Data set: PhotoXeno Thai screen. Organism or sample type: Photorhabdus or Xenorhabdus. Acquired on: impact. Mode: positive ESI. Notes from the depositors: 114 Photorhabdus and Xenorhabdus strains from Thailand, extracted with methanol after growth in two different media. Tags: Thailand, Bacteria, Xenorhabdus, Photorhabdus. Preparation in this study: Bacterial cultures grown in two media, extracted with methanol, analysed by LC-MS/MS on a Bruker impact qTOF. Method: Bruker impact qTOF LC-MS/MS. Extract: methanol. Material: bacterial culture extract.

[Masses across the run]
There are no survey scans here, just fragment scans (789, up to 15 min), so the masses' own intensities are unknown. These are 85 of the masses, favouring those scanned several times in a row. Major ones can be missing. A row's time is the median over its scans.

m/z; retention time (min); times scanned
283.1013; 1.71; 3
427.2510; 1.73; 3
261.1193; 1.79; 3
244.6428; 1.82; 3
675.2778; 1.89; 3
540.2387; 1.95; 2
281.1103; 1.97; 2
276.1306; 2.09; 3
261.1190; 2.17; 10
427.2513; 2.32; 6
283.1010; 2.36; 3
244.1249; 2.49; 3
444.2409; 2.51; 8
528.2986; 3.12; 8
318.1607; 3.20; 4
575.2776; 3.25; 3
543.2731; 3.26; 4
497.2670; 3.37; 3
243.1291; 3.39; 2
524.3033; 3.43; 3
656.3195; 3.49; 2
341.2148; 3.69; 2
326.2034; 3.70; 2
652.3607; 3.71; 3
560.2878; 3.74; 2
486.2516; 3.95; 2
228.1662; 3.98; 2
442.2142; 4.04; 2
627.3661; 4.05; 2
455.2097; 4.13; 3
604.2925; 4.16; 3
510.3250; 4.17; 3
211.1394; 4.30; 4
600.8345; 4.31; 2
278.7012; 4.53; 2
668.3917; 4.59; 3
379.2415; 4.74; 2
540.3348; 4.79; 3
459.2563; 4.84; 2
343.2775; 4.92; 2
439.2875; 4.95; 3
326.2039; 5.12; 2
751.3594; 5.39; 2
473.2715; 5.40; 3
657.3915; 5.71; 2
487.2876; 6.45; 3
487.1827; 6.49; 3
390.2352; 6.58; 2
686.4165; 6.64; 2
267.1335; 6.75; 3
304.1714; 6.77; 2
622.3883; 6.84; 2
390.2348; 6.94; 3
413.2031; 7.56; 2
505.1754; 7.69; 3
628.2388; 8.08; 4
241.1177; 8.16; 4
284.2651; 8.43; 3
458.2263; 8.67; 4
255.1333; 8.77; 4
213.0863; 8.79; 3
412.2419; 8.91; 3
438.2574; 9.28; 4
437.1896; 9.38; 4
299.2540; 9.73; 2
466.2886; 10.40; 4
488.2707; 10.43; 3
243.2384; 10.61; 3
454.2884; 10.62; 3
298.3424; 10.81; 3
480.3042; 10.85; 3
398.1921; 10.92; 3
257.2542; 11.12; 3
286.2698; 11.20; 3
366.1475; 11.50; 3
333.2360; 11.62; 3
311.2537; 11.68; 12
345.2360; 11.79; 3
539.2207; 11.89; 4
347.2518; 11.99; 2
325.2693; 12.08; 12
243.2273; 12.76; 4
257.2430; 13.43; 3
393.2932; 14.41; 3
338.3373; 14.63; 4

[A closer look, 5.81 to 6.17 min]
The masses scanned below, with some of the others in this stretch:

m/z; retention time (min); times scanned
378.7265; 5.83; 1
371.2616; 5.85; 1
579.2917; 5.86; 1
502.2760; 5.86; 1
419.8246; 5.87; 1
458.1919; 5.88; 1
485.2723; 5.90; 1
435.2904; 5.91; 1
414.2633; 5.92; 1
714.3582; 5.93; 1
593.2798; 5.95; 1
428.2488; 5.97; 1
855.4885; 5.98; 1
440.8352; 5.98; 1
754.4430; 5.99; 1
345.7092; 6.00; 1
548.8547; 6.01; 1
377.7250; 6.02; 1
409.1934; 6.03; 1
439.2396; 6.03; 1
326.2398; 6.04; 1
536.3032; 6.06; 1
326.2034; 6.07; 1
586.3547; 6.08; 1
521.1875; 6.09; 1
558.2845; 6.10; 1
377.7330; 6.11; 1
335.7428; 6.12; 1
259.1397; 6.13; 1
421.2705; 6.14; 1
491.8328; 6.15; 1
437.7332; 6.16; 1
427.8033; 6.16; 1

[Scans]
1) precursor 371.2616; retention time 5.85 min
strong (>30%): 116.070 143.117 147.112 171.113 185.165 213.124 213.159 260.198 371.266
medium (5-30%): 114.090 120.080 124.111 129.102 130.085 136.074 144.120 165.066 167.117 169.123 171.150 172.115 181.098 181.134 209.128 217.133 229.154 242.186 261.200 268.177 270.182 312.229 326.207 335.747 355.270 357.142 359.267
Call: Neutral losses: C2H7N to 326.207. By mass alone: 171.150 C9H19N2O+, 169.123 C10H17O2+, 116.070 C5H10NO2+. Tentative formulas, best first: C18H35N4O4+ 0.19.

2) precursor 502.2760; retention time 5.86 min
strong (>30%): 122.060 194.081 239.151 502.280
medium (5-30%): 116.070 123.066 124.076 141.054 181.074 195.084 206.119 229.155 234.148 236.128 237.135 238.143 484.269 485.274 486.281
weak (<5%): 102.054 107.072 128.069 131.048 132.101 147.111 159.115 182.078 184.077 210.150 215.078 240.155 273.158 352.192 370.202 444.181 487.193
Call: Neutral losses: H2O to 484.269. Tentative formulas, best first: C28H40NO7+ 0.74. Assuming C28H40NO7+: peaks explained: 484.269 C28H38NO6+, 370.202 C22H28NO4+, 352.192 C22H26NO3+, 238.143 C13H20NO3+, 236.128 C13H18NO3+, 234.148 C14H20NO2+, 229.155 C16H21O+, 210.150 C12H20NO2+, 206.119 C12H16NO2+, 194.081 C10H12NO3+, 184.077 C12H10NO+, 159.115 C12H15+, 141.054 C7H9O3+, 132.101 C6H14NO2+, 131.048 C9H7O+, 128.069 C6H10NO2+, 124.076 C7H10NO+, 123.066 C4H11O4+, 122.060 C7H8NO+, 116.070 C5H10NO2+, 102.054 C4H8NO2+.

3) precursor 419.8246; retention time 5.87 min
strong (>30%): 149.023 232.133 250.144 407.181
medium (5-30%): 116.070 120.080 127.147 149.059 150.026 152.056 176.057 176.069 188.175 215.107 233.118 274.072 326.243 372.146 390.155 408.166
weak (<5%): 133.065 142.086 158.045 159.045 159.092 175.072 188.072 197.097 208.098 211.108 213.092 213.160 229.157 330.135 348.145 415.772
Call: By mass alone: 127.147 C9H19+, 116.070 C5H10NO2+.

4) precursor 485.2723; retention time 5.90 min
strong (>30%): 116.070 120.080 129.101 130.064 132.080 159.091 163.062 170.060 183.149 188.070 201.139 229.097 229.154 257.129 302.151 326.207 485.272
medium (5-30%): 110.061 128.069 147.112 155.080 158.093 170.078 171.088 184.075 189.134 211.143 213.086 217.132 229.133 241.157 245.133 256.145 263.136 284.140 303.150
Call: Likely formula C26H36N4O5 ([M+H]+, ion C26H37N4O5+).
Peak assignments: 485.272: C26H37N4O5+ (precursor) | 302.151: C16H20N3O3+ | 284.140: C16H18N3O2+ | 256.145: C15H18N3O+ | 245.133: C19H17+ | 241.157: C17H21O+ | 229.154: C11H21N2O3+ | 229.133: C14H17N2O+ | 217.132: C13H17N2O+ | 213.086: C9H13N2O4+ | 211.143: C11H19N2O2+ | 201.139: C13H17N2+ | 189.134: C7H17N4O2+ | 188.070: C11H10NO2+ | 184.075: C12H10NO+ | 183.149: C10H19N2O+ | 170.060: C11H8NO+ | 159.091: C10H11N2+ | 155.080: C7H11N2O2+ | 147.112: C6H15N2O2+ | 132.080: C9H10N+ | 130.064: C9H8N+ | 129.101: C6H13N2O+ | 128.069: C6H10NO2+ | 116.070: C5H10NO2+ | 110.061: C6H8NO+

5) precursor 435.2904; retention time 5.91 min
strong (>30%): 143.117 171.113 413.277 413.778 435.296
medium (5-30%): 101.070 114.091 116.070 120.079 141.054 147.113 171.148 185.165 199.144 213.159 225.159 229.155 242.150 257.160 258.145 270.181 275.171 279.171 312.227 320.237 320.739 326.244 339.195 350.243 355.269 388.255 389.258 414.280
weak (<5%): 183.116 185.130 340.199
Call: By mass alone: 116.070 C5H10NO2+, 101.070 C4H9N2O+.

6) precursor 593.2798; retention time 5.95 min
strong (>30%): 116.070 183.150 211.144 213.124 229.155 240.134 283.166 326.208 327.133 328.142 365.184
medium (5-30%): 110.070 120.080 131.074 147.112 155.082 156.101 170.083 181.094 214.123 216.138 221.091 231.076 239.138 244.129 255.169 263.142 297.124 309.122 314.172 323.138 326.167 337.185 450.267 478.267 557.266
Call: By mass alone: 116.070 C5H10NO2+.

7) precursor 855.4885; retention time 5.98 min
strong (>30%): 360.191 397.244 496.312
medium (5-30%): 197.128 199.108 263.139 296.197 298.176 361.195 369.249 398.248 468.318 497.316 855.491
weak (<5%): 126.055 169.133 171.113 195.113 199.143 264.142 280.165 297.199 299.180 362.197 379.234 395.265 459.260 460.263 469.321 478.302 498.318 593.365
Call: Tentatively CC(C)C(NC(=O)C(NC(=O)C1CCCN1C(=O)C(N)C(C)O)C(C)C)C(=O)NC(C(=O)N1CCCC1C(=O)N1CCCC1C(=O)NC(Cc1ccccc1)C(=O)O)C(C)C or a related isomer (C43H66N8O10, [M+H]+). Class: Polypeptides.
Peak assignments: 855.491: C43H67N8O10+ (precursor) | 199.108: C9H15N2O3+ | 197.128: C10H17N2O2+

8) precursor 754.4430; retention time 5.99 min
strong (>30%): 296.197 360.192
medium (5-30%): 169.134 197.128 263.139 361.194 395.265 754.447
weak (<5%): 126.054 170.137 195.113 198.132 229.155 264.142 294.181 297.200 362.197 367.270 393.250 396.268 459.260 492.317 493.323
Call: Likely formula C39H59N7O8 ([M+H]+, ion C39H60N7O8+). Class: Polypeptides.
Structure candidates for C39H59N7O8 [M+H]+, most likely first: CC(C)C(N)C(=O)N1CCCC1C(=O)NC(C(=O)NC(C(=O)N1CCCC1C(=O)N1CCCC1C(=O)NC(Cc1ccccc1)C(=O)O)C(C)C)C(C)C (in silico) (0.12) | not listed (0.88)
Peak assignments: 754.447: C39H60N7O8+ (precursor) | 197.128: C10H17N2O2+ | 169.134: C9H17N2O+

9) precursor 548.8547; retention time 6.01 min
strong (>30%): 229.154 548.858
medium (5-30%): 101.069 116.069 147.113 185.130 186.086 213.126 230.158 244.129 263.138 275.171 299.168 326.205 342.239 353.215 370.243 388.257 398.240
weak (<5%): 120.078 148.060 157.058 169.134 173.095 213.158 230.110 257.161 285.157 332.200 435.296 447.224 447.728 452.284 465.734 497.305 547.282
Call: By mass alone: 116.069 C5H10NO2+, 101.069 C4H9N2O+.

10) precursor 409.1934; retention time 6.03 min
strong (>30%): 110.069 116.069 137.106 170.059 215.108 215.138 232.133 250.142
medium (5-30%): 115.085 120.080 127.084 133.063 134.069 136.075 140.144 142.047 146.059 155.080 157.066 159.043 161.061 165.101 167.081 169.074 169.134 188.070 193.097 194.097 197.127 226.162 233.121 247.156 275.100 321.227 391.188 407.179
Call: Likely formula C20H28N2O7 ([M+H]+, ion C20H29N2O7+). A better scan would help confirm this.
Peak assignments: 391.188: C20H27N2O6+ (H2O lost) | 275.100: C14H15N2O4+ | 250.142: C14H20NO3+ | 232.133: C14H18NO2+ | 215.138: C10H19N2O3+ | 215.108: C14H15O2+ | 197.127: C10H17N2O2+ | 194.097: C14H12N+ | 193.097: C10H13N2O2+ | 188.070: C11H10NO2+ | 170.059: C11H8NO+ | 169.134: C9H17N2O+ | 169.074: C11H9N2+ | 167.081: C8H11N2O2+ | 165.101: C9H13N2O+ | 159.043: C10H7O2+ | 157.066: C11H9O+ | 155.080: C7H11N2O2+ | 146.059: C9H8NO+ | 142.047: C6H8NO3+ | 140.144: C9H18N+ | 137.106: C8H13N2+ | 136.075: C8H10NO+ | 133.063: C9H9O+ | 127.084: C6H11N2O+ | 116.069: C5H10NO2+ | 115.085: C5H11N2O+

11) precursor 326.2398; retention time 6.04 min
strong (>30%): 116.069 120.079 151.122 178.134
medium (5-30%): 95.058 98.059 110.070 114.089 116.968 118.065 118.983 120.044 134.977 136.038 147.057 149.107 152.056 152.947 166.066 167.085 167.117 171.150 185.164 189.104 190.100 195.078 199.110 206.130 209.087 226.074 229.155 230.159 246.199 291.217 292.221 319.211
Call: By mass alone: 116.069 C5H10NO2+.

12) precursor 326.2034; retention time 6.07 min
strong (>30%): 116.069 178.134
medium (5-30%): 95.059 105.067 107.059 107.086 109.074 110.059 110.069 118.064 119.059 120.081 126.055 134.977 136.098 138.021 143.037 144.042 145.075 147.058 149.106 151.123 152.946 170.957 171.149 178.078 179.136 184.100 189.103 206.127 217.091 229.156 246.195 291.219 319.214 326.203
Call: Likely formula C16H27N3O4 ([M+H]+, ion C16H28N3O4+).
Peak assignments: 326.203: C16H28N3O4+ (precursor) | 246.195: C15H24N3+ (CH4O4 lost) | 206.127: C11H16N3O+ | 178.134: C10H16N3+ | 171.149: C9H19N2O+ | 151.123: C9H15N2+ | 149.106: C9H13N2+ | 145.075: C9H9N2+ | 144.042: C9H6NO+ | 136.098: C5H14NO3+ | 126.055: C6H8NO2+ | 119.059: C7H7N2+ | 118.064: C8H8N+ | 116.069: C5H10NO2+ | 110.069: C5H8N3+ | 110.059: C6H8NO+ | 109.074: C6H9N2+ | 107.086: C8H11+ | 107.059: C6H7N2+ | 105.067: C3H9N2O2+ | 95.059: C5H7N2+

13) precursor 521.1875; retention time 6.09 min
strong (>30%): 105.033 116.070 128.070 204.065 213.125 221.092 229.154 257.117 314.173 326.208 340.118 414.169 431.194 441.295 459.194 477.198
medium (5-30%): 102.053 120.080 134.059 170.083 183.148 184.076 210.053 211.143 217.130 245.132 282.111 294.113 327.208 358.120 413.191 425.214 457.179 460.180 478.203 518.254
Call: Neutral losses: CO2 to 477.198. By mass alone: 116.070 C5H10NO2+, 102.053 C4H8NO2+.

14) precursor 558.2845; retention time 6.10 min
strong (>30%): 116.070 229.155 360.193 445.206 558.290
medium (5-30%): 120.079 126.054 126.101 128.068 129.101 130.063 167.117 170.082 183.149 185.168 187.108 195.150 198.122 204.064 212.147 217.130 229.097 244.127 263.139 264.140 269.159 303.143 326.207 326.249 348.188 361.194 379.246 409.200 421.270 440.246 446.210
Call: Likely formula C26H41N5O7 ([M+Na]+, ion C26H41N5NaO7+). Class: Polypeptides. This ion alone may not settle the call.
Peak assignments: 558.290: C26H41N5NaO7+ (precursor) | 204.064: C11H10NO3+ | 195.150: C11H19N2O+ | 183.149: C10H19N2O+ | 167.117: C9H15N2O+ | 129.101: C6H13N2O+ | 126.054: C6H8NO2+ | 116.070: C5H10NO2+

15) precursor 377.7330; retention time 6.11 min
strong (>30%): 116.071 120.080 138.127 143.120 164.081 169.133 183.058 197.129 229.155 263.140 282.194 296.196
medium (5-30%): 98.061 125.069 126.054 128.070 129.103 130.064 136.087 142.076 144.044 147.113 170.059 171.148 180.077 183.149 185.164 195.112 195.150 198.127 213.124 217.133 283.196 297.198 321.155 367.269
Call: By mass alone: 116.071 C5H10NO2+, 98.061 C5H8NO+.

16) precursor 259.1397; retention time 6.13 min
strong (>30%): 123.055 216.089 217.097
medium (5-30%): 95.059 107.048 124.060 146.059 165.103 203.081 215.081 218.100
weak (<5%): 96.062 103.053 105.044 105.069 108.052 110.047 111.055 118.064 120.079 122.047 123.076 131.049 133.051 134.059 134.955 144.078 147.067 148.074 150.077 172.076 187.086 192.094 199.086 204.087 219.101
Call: [M+H]+ of C15H18N2O2; best candidate, uncertain: lumizinone A, CC(C)Cc1ncc(Cc2ccc(O)cc2)[nH]c1=O. A better scan would help confirm this.
Structure candidates for C15H18N2O2 [M+H]+, most likely first: lumizinone A, CC(C)Cc1ncc(Cc2ccc(O)cc2)[nH]c1=O (0.56) | not listed (0.44)
Peak assignments: 217.097: C12H13N2O2+ (C3H6 lost) | 215.081: C12H11N2O2+ (C3H8 lost) | 203.081: C11H11N2O2+ (C4H8 lost) | 165.103: C9H13N2O+ (C6H6O lost) | 146.059: C9H8NO+ | 123.055: C6H7N2O+ | 107.048: C7H7O+ | 95.059: C5H7N2+

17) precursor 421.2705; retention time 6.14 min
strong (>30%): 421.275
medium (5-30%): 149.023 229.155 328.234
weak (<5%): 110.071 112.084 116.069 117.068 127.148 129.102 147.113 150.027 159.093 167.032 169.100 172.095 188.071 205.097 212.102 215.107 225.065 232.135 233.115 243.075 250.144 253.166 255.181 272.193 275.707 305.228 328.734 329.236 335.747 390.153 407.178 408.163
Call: By mass alone: 127.148 C9H19+, 116.069 C5H10NO2+.

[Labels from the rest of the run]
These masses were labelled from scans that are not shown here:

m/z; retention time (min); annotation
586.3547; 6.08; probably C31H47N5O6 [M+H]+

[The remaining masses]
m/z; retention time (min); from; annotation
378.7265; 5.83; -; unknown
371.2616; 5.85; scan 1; unknown
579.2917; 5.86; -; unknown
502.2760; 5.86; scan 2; unknown
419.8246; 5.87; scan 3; unknown
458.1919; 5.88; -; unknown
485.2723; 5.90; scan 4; probably C26H36N4O5 [M+H]+
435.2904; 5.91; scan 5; unknown
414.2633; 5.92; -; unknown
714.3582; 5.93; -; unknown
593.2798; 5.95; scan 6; unknown
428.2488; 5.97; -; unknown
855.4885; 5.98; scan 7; tentatively CC(C)C(NC(=O)C(NC(=O)C1CCCN1C(=O)C(N)C(C)O)C(C)C)C(=O)NC(C(=O)N1CCCC1C(=O)N1CCCC1C(=O)NC(Cc1ccccc1)C(=O)O)C(C)C or an isomer, C43H66N8O10 [M+H]+
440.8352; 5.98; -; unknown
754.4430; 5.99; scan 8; probably C39H59N7O8 [M+H]+
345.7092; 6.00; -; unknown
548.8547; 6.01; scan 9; unknown
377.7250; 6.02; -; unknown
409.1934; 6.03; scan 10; probably C20H28N2O7 [M+H]+
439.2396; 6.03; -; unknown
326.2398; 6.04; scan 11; unknown
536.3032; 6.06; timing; probably [M+H]+ of the molecule that gives 558.2845 (C26H41N5O7)
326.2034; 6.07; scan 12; probably C16H27N3O4 [M+H]+
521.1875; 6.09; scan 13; unknown
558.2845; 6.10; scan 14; probably C26H41N5O7 [M+Na]+
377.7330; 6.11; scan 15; unknown
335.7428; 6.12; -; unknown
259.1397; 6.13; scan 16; tentatively lumizinone A, C15H18N2O2 [M+H]+
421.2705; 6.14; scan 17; unknown
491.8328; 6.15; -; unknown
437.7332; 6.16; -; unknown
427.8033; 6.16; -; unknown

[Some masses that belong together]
- At 6.10 min, 2 masses probably come from one molecule, C26H41N5O7: 558.2845 [M+Na]+ and 536.3032 [M+H]+.